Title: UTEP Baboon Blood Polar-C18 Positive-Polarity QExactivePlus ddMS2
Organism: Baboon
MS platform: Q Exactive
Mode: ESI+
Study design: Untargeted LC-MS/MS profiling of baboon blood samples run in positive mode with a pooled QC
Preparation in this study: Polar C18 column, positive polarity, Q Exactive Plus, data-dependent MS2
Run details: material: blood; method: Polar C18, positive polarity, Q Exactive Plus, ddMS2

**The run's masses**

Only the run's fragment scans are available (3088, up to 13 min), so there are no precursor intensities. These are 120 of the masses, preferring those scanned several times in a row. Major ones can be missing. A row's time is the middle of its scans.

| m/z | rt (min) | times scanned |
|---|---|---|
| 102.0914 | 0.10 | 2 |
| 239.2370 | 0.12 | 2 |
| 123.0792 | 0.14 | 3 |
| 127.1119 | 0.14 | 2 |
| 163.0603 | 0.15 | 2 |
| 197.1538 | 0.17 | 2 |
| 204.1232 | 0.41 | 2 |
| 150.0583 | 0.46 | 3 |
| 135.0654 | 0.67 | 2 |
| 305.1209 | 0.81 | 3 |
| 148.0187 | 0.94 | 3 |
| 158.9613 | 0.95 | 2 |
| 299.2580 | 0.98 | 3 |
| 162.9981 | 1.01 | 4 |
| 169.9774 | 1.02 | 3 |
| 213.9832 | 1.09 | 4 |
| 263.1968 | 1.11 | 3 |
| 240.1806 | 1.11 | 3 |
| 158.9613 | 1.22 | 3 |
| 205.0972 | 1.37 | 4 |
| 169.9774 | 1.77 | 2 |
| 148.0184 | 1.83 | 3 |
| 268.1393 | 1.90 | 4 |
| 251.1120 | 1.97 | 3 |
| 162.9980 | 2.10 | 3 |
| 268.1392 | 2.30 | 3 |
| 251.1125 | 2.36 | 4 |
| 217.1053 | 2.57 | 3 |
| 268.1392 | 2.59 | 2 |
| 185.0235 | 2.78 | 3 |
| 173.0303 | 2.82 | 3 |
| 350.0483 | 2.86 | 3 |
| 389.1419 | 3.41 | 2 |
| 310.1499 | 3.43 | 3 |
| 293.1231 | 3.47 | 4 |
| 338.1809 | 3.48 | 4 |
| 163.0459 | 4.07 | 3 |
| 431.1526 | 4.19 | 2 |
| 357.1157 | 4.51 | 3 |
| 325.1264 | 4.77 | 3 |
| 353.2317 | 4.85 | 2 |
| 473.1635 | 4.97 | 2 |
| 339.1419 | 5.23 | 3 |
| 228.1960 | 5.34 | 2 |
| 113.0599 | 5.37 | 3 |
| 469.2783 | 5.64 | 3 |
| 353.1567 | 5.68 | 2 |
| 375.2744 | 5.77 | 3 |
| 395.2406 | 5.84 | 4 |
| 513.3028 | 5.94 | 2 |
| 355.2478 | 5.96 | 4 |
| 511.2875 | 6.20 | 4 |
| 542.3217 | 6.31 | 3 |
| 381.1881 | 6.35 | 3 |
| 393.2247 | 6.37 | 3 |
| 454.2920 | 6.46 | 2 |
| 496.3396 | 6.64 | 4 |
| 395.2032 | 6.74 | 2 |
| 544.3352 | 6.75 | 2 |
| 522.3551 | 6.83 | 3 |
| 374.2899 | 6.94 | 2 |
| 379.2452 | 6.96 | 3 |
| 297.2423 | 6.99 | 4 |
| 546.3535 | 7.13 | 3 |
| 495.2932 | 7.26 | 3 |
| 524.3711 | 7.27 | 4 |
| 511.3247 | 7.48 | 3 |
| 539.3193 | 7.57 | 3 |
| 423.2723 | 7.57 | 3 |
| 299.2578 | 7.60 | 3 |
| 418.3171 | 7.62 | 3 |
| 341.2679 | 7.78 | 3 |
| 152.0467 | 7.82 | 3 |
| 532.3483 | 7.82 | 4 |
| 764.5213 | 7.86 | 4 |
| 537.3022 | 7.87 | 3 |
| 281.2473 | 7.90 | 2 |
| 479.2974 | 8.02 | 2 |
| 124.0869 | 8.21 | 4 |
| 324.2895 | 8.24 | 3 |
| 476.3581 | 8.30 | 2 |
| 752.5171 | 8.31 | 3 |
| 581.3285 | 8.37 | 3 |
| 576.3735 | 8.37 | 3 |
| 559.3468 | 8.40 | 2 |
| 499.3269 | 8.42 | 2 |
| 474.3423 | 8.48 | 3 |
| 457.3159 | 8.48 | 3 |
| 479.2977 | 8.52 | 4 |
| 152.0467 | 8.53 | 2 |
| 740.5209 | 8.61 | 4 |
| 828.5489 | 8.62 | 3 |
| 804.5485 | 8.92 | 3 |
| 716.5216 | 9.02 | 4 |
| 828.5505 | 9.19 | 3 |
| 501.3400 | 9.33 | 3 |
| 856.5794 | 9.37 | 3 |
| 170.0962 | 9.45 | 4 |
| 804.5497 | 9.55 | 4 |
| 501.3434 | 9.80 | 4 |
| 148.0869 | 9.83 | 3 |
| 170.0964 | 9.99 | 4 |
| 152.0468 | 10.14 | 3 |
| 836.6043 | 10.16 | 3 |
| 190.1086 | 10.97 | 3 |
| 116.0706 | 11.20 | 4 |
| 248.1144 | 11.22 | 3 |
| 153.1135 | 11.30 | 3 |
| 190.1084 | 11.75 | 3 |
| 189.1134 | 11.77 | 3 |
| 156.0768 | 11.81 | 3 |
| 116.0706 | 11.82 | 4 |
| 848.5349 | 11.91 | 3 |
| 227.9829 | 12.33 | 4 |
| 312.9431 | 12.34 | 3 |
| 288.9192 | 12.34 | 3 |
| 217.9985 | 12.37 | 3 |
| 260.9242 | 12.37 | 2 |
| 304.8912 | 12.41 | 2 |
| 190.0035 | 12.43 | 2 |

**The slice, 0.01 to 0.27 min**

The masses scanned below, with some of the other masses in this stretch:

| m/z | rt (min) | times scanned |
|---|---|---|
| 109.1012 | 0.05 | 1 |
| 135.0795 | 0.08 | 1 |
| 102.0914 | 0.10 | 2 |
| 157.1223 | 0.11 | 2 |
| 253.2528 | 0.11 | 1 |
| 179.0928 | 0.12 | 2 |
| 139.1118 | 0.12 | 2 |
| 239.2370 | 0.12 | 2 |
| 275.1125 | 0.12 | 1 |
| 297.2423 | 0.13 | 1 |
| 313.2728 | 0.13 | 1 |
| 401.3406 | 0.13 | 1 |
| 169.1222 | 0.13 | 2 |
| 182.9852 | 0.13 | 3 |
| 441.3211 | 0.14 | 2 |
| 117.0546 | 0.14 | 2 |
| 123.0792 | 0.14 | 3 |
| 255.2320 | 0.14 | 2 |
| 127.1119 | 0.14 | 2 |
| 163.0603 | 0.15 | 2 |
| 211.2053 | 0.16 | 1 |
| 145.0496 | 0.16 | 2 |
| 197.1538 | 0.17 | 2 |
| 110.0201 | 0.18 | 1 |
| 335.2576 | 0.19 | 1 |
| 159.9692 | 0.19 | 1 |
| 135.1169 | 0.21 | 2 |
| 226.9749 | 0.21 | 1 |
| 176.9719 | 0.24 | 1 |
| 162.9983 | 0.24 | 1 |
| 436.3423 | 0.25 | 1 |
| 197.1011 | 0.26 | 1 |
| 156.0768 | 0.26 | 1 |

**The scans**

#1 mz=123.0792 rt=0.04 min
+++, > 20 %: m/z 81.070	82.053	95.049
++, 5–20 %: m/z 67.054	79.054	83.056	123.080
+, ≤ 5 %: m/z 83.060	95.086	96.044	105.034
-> Ion formula C8H11O+; adduct and structure open. Some main peaks are unassigned, so the spectrum may be mixed.

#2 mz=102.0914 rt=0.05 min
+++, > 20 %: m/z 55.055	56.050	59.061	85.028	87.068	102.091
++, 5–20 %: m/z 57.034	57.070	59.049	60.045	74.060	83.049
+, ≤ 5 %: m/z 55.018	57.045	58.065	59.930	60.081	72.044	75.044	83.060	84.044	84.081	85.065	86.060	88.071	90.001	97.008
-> Tentative composition C5H12NO+.
Assigned peaks: 102.091 precursor | 85.065 C5H9O+ loss of NH3 | 84.081 C5H10N+ loss of H2O | 74.060 C3H8NO+ loss of C2H4 | 72.044 C3H6NO+ loss of C2H6 | 60.081 C3H10N+ loss of C2H2O | 60.045 C2H6NO+ loss of C3H6 | 59.049 C3H7O+ loss of C2H5N | 58.065 C3H8N+ loss of C2H4O | 57.070 C4H9+ loss of CH3NO | 57.034 C3H5O+ loss of C2H7N | 56.050 C3H6N+ loss of C2H6O | 55.055 C4H7+ loss of CH5NO

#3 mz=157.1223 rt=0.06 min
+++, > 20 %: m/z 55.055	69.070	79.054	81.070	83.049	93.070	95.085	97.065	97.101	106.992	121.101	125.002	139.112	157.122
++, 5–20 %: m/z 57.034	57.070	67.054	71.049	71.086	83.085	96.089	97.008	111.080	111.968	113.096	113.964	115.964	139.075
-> Ion C9H17O2+, likely [M+H]+ of C9H16O2; structure open.
Assigned peaks: 157.122 precursor | 139.112 C9H15O+ loss of H2O | 121.101 C9H13+ loss of 2 H2O | 113.096 C7H13O+ loss of C2H4O | 111.080 C7H11O+ loss of C2H6O | 97.101 C7H13+ loss of C2H4O2 | 97.065 C6H9O+ loss of C3H8O | 95.085 C7H11+ loss of C2H6O2 | 93.070 C7H9+ | 83.085 C6H11+ loss of C3H6O2 | 83.049 C5H7O+ loss of C4H10O | 81.070 C6H9+ loss of C3H8O2 | 79.054 C6H7+ | 71.086 C5H11+ loss of C4H6O2 | 71.049 C4H7O+ loss of C5H10O | 69.070 C5H9+ loss of C4H8O2 | 67.054 C5H7+ loss of C4H10O2 | 57.070 C4H9+ loss of C5H8O2 | 57.034 C3H5O+ loss of C6H12O | 55.055 C4H7+ loss of C5H10O2
Chance of each structure for C9H16O2 [M+H]+: Delta-nonalactone, CCCCC1CCCC(=O)O1: 0.28 | -Nonanolactone, CCCCCC1CCC(=O)O1: 0.14 | 3-Methyl-4-octanolide, CCCCC1OC(=O)CC1C: 0.05 | 4-Hydroxynonenal, CCCCCC(O)C=CC=O: 0.03 | not listed: 0.50

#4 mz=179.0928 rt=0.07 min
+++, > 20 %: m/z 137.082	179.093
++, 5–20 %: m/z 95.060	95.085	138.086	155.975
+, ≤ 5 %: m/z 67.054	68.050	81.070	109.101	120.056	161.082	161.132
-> Ion C8H11N4O+, likely [M+H]+ of C8H10N4O; structure open.
Assigned peaks: 179.093 precursor | 137.082 C6H9N4+ loss of C2H2O | 95.060 C5H7N2+ loss of C3H4N2O | 81.070 C6H9+ loss of C2H2N4O

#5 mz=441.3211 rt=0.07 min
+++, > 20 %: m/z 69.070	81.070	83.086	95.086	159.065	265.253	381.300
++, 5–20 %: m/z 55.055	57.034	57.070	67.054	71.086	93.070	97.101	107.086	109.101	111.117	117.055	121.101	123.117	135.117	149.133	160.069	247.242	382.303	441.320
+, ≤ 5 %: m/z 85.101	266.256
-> Ion C25H45O6+, likely [M+H]+ of C25H44O6; structure open.
Assigned peaks: 441.320 precursor | 381.300 C23H41O4+ loss of C2H4O2 | 265.253 C18H33O+ loss of C7H12O5 | 247.242 C18H31+ loss of C7H14O6 | 159.065 C7H11O4+ | 149.133 C11H17+ | 135.117 C10H15+ | 123.117 C9H15+ | 121.101 C9H13+ | 117.055 C5H9O3+ | 111.117 C8H15+ | 109.101 C8H13+ | 107.086 C8H11+ | 97.101 C7H13+ | 95.086 C7H11+ | 93.070 C7H9+ | 83.086 C6H11+ | 81.070 C6H9+ | 71.086 C5H11+ | 69.070 C5H9+ | 67.054 C5H7+ | 57.070 C4H9+ | 57.034 C3H5O+ | 55.055 C4H7+

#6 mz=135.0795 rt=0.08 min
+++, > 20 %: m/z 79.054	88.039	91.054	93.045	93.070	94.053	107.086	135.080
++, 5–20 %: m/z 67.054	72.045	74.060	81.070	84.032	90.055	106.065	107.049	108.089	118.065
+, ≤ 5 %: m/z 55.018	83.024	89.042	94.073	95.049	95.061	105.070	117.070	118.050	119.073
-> Losses from the precursor: CO to 107.086, C2H4 to 107.049, C2H2O to 93.070. Small ions: 107.086 C8H11+, 107.049 C7H7O+, 106.065 C7H8N+, 105.070 C8H9+, 93.070 C7H9+, 93.045 C5H5N2+, 91.054 C7H7+, 81.070 C6H9+, 79.054 C6H7+, 67.054 C5H7+. Formula: undetermined. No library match.

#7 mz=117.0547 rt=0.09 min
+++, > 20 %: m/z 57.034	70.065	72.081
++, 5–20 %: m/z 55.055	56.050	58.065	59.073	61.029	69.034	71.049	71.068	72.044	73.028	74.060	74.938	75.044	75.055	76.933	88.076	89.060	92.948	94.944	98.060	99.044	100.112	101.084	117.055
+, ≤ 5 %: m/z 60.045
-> Losses from the precursor: H2O to 99.044, CO to 89.060, CH2O2 to 71.049, C2H4O2 to 57.034. Small ions: 99.044 C5H7O2+, 89.060 C4H9O2+, 75.055 C2H7N2O+, 75.044 C3H7O2+, 73.028 C3H5O2+, 72.044 C3H6NO+, 71.049 C4H7O+, 69.034 C4H5O+, 61.029 C2H5O2+, 57.034 C3H5O+, 56.050 C3H6N+, 55.055 C4H7+. Formula: undetermined. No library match.

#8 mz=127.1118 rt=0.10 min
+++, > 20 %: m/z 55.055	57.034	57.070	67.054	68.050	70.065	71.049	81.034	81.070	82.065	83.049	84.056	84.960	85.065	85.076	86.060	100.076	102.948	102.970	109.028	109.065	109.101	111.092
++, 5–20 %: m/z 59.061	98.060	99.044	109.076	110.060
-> Losses from the precursor: H2O to 109.101, C3H6 to 85.065, C2H6O to 81.070, C4H8 to 71.049. Small ions: 111.092 C6H11N2+, 109.101 C8H13+, 85.076 C4H9N2+, 85.065 C5H9O+, 84.056 C3H6N3+, 83.049 C5H7O+, 82.065 C5H8N+, 81.070 C6H9+, 71.049 C4H7O+, 70.065 C4H8N+, 68.050 C4H6N+, 67.054 C5H7+, 59.061 C2H7N2+, 57.070 C4H9+, 57.034 C3H5O+, 55.055 C4H7+. Formula: undetermined. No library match.

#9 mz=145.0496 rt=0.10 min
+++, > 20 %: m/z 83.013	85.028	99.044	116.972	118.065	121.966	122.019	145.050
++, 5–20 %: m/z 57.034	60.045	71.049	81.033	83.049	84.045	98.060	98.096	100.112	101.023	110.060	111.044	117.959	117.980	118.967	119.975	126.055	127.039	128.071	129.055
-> Ion formula C6H9O4+; adduct and structure open. Some main peaks are unassigned, so the spectrum may be mixed.

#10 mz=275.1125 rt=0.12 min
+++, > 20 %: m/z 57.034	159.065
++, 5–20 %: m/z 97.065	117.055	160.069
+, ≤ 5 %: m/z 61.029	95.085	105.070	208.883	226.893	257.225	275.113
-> Tentative composition C12H19O7+. This spectrum alone may not be enough to confirm it.
Assigned peaks: 275.113 precursor | 159.065 C7H11O4+ loss of C5H8O3 | 117.055 C5H9O3+ loss of C7H10O4 | 97.065 C6H9O+ loss of C6H10O6 | 95.085 C7H11+ loss of C5H8O7 | 57.034 C3H5O+

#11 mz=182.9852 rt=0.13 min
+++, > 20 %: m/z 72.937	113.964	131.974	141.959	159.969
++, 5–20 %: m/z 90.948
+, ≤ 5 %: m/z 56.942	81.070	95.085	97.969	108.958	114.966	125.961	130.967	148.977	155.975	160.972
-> Likely inorganic or metal-containing ion.

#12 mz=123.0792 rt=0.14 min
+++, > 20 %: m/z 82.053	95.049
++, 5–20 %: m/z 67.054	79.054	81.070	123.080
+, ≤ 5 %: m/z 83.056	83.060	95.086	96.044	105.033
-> Ion formula C8H11O+; adduct and structure open. Some main peaks are unassigned, so the spectrum may be mixed.

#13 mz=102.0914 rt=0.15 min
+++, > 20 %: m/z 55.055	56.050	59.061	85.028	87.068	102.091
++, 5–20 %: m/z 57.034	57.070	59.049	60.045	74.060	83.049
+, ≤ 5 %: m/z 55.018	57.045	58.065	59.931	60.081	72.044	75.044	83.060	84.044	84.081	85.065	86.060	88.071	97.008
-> Tentative composition C5H12NO+.
Assigned peaks: 102.091 precursor | 85.065 C5H9O+ loss of NH3 | 84.081 C5H10N+ loss of H2O | 74.060 C3H8NO+ loss of C2H4 | 72.044 C3H6NO+ loss of C2H6 | 60.045 C2H6NO+ loss of C3H6 | 59.049 C3H7O+ loss of C2H5N | 58.065 C3H8N+ loss of C2H4O | 57.070 C4H9+ loss of CH3NO | 57.034 C3H5O+ loss of C2H7N | 56.050 C3H6N+ loss of C2H6O | 55.055 C4H7+ loss of CH5NO

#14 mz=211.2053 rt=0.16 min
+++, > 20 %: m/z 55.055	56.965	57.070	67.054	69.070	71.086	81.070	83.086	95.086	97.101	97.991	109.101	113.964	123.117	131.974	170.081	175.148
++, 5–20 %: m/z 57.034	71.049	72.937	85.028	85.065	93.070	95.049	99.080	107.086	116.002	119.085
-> Small ions: 123.117 C9H15+, 109.101 C8H13+, 99.080 C6H11O+, 97.101 C7H13+, 95.086 C7H11+, 85.065 C5H9O+, 83.086 C6H11+, 81.070 C6H9+, 71.086 C5H11+, 71.049 C4H7O+, 69.070 C5H9+, 67.054 C5H7+, 57.070 C4H9+, 57.034 C3H5O+, 55.055 C4H7+. Formula: undetermined. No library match.

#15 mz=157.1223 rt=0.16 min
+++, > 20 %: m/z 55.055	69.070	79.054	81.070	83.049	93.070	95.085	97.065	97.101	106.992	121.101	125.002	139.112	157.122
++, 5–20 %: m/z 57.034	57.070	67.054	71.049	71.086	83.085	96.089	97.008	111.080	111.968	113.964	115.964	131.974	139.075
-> Ion C9H17O2+, likely [M+H]+ of C9H16O2; structure open.
Assigned peaks: 157.122 precursor | 139.112 C9H15O+ loss of H2O | 121.101 C9H13+ loss of 2 H2O | 111.080 C7H11O+ loss of C2H6O | 97.101 C7H13+ loss of C2H4O2 | 97.065 C6H9O+ loss of C3H8O | 95.085 C7H11+ loss of C2H6O2 | 93.070 C7H9+ | 83.085 C6H11+ loss of C3H6O2 | 83.049 C5H7O+ loss of C4H10O | 81.070 C6H9+ loss of C3H8O2 | 79.054 C6H7+ | 71.086 C5H11+ loss of C4H6O2 | 71.049 C4H7O+ loss of C5H10O | 69.070 C5H9+ loss of C4H8O2 | 67.054 C5H7+ loss of C4H10O2 | 57.070 C4H9+ loss of C5H8O2 | 57.034 C3H5O+ loss of C6H12O | 55.055 C4H7+ loss of C5H10O2
Chance of each structure for C9H16O2 [M+H]+: Delta-nonalactone, CCCCC1CCCC(=O)O1: 0.28 | -Nonanolactone, CCCCCC1CCC(=O)O1: 0.14 | 3-Methyl-4-octanolide, CCCCC1OC(=O)CC1C: 0.05 | 4-Hydroxynonenal, CCCCCC(O)C=CC=O: 0.03 | not listed: 0.50

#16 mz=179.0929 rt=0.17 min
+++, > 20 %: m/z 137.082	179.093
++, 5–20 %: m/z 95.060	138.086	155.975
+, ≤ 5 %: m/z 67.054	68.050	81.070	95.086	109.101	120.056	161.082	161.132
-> Ion C8H11N4O+, likely [M+H]+ of C8H10N4O; structure open.
Assigned peaks: 179.093 precursor | 137.082 C6H9N4+ loss of C2H2O | 95.060 C5H7N2+ loss of C3H4N2O

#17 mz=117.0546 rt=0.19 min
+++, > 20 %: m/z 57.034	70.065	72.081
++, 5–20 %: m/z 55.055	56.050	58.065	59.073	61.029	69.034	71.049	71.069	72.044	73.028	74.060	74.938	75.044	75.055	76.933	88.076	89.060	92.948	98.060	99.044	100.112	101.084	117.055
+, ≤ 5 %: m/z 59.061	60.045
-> Losses from the precursor: CH2O2 to 71.049, C2H4O2 to 57.034. Small ions: 99.044 C5H7O2+, 89.060 C4H9O2+, 75.055 C2H7N2O+, 75.044 C3H7O2+, 73.028 C3H5O2+, 72.044 C3H6NO+, 71.049 C4H7O+, 69.034 C4H5O+, 61.029 C2H5O2+, 57.034 C3H5O+, 56.050 C3H6N+, 55.055 C4H7+. Formula: undetermined. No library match.

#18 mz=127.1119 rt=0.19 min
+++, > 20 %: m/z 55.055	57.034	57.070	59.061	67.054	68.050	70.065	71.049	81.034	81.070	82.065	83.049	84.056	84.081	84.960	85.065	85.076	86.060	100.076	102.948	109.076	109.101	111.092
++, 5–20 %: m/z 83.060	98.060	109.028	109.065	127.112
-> Losses from the precursor: H2O to 109.101, C3H6 to 85.065, C2H6O to 81.070, C4H8 to 71.049. Small ions: 111.092 C6H11N2+, 109.101 C8H13+, 85.076 C4H9N2+, 85.065 C5H9O+, 84.081 C5H10N+, 84.056 C3H6N3+, 83.060 C4H7N2+, 83.049 C5H7O+, 82.065 C5H8N+, 81.070 C6H9+, 71.049 C4H7O+, 70.065 C4H8N+, 68.050 C4H6N+, 67.054 C5H7+, 59.061 C2H7N2+, 57.070 C4H9+, 57.034 C3H5O+, 55.055 C4H7+. Formula: undetermined. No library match.

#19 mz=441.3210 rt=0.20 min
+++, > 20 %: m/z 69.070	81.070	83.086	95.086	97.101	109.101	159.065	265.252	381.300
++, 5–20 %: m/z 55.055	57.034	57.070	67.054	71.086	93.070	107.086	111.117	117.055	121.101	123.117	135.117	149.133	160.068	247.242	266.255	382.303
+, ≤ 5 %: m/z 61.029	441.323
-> Ion C25H45O6+, likely [M+H]+ of C25H44O6; structure open. Class: Glycerolipids.
Assigned peaks: 441.323 precursor | 381.300 C23H41O4+ loss of C2H4O2 | 265.252 C18H33O+ loss of C7H12O5 | 247.242 C18H31+ loss of C7H14O6 | 159.065 C7H11O4+ | 149.133 C11H17+ | 135.117 C10H15+ | 123.117 C9H15+ | 121.101 C9H13+ | 117.055 C5H9O3+ | 111.117 C8H15+ | 109.101 C8H13+ | 107.086 C8H11+ | 97.101 C7H13+ | 95.086 C7H11+ | 93.070 C7H9+ | 83.086 C6H11+ | 81.070 C6H9+ | 71.086 C5H11+ | 69.070 C5H9+ | 67.054 C5H7+ | 57.070 C4H9+ | 57.034 C3H5O+ | 55.055 C4H7+

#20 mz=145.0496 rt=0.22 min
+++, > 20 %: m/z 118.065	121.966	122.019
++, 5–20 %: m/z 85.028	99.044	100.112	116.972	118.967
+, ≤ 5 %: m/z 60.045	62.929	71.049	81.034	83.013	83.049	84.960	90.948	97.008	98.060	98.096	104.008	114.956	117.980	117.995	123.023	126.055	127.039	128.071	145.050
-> Ion formula C6H9O4+; adduct and structure open. Some main peaks are unassigned, so the spectrum may be mixed.

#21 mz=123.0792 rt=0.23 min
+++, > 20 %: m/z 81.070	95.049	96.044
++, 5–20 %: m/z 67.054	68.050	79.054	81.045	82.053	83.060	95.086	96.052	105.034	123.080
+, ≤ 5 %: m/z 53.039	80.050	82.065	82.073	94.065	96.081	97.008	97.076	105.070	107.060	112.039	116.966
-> Small ions: 95.086 C7H11+, 95.049 C6H7O+, 83.060 C4H7N2+, 81.070 C6H9+, 81.045 C4H5N2+, 79.054 C6H7+, 68.050 C4H6N+, 67.054 C5H7+. Formula: undetermined. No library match.

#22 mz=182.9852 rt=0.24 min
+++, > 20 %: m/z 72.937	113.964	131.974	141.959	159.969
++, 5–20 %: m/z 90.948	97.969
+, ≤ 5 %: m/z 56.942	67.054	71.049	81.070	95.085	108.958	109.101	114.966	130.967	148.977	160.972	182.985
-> Likely inorganic or metal-containing ion.

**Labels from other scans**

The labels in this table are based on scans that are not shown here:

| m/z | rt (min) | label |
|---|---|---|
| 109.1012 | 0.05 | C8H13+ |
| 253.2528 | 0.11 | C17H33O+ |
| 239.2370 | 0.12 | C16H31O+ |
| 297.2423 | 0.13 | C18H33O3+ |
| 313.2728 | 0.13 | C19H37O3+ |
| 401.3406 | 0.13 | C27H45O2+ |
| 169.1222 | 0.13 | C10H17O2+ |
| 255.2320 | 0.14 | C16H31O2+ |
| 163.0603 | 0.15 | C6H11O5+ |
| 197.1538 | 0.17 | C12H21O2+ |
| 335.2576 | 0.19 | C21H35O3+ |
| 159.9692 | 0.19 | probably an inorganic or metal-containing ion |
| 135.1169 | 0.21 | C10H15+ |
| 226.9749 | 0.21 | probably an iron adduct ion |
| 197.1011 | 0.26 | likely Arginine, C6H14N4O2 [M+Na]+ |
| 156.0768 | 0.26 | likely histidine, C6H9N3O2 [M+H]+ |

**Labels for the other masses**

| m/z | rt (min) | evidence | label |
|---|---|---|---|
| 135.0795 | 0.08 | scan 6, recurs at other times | not assigned (perhaps background, or a peak's tail) |
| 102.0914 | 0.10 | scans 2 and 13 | tentatively C5H12NO+ |
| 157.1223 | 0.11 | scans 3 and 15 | probably C9H16O2 [M+H]+ |
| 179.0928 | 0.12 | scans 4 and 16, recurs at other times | probably C8H10N4O [M+H]+ (perhaps background, or a peak's tail) |
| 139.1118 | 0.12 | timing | probably [M+H-H2O]+ of the molecule that gives 157.1223 (C9H16O2) |
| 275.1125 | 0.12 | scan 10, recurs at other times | tentatively C12H19O7+ (perhaps background, or a peak's tail) |
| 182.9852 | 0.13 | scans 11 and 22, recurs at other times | probably an inorganic or metal-containing ion (perhaps background, or a peak's tail) |
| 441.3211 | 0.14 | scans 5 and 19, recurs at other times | probably C25H44O6 [M+H]+ (perhaps background, or a peak's tail) |
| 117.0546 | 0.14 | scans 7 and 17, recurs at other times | not assigned (perhaps background, or a peak's tail) |
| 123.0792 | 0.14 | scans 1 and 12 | probably C8H11O+ (the spectrum may be mixed) |
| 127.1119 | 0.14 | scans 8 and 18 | not assigned |
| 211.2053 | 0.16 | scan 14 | not assigned |
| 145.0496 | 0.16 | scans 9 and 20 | probably C6H9O4+ (the spectrum may be mixed) |
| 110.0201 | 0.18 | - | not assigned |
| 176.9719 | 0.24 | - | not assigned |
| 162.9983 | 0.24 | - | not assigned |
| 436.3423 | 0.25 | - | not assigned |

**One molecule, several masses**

- At 0.11 min, 2 masses probably come from one molecule, C9H16O2: 157.1223 [M+H]+ and 139.1118 [M+H-H2O]+.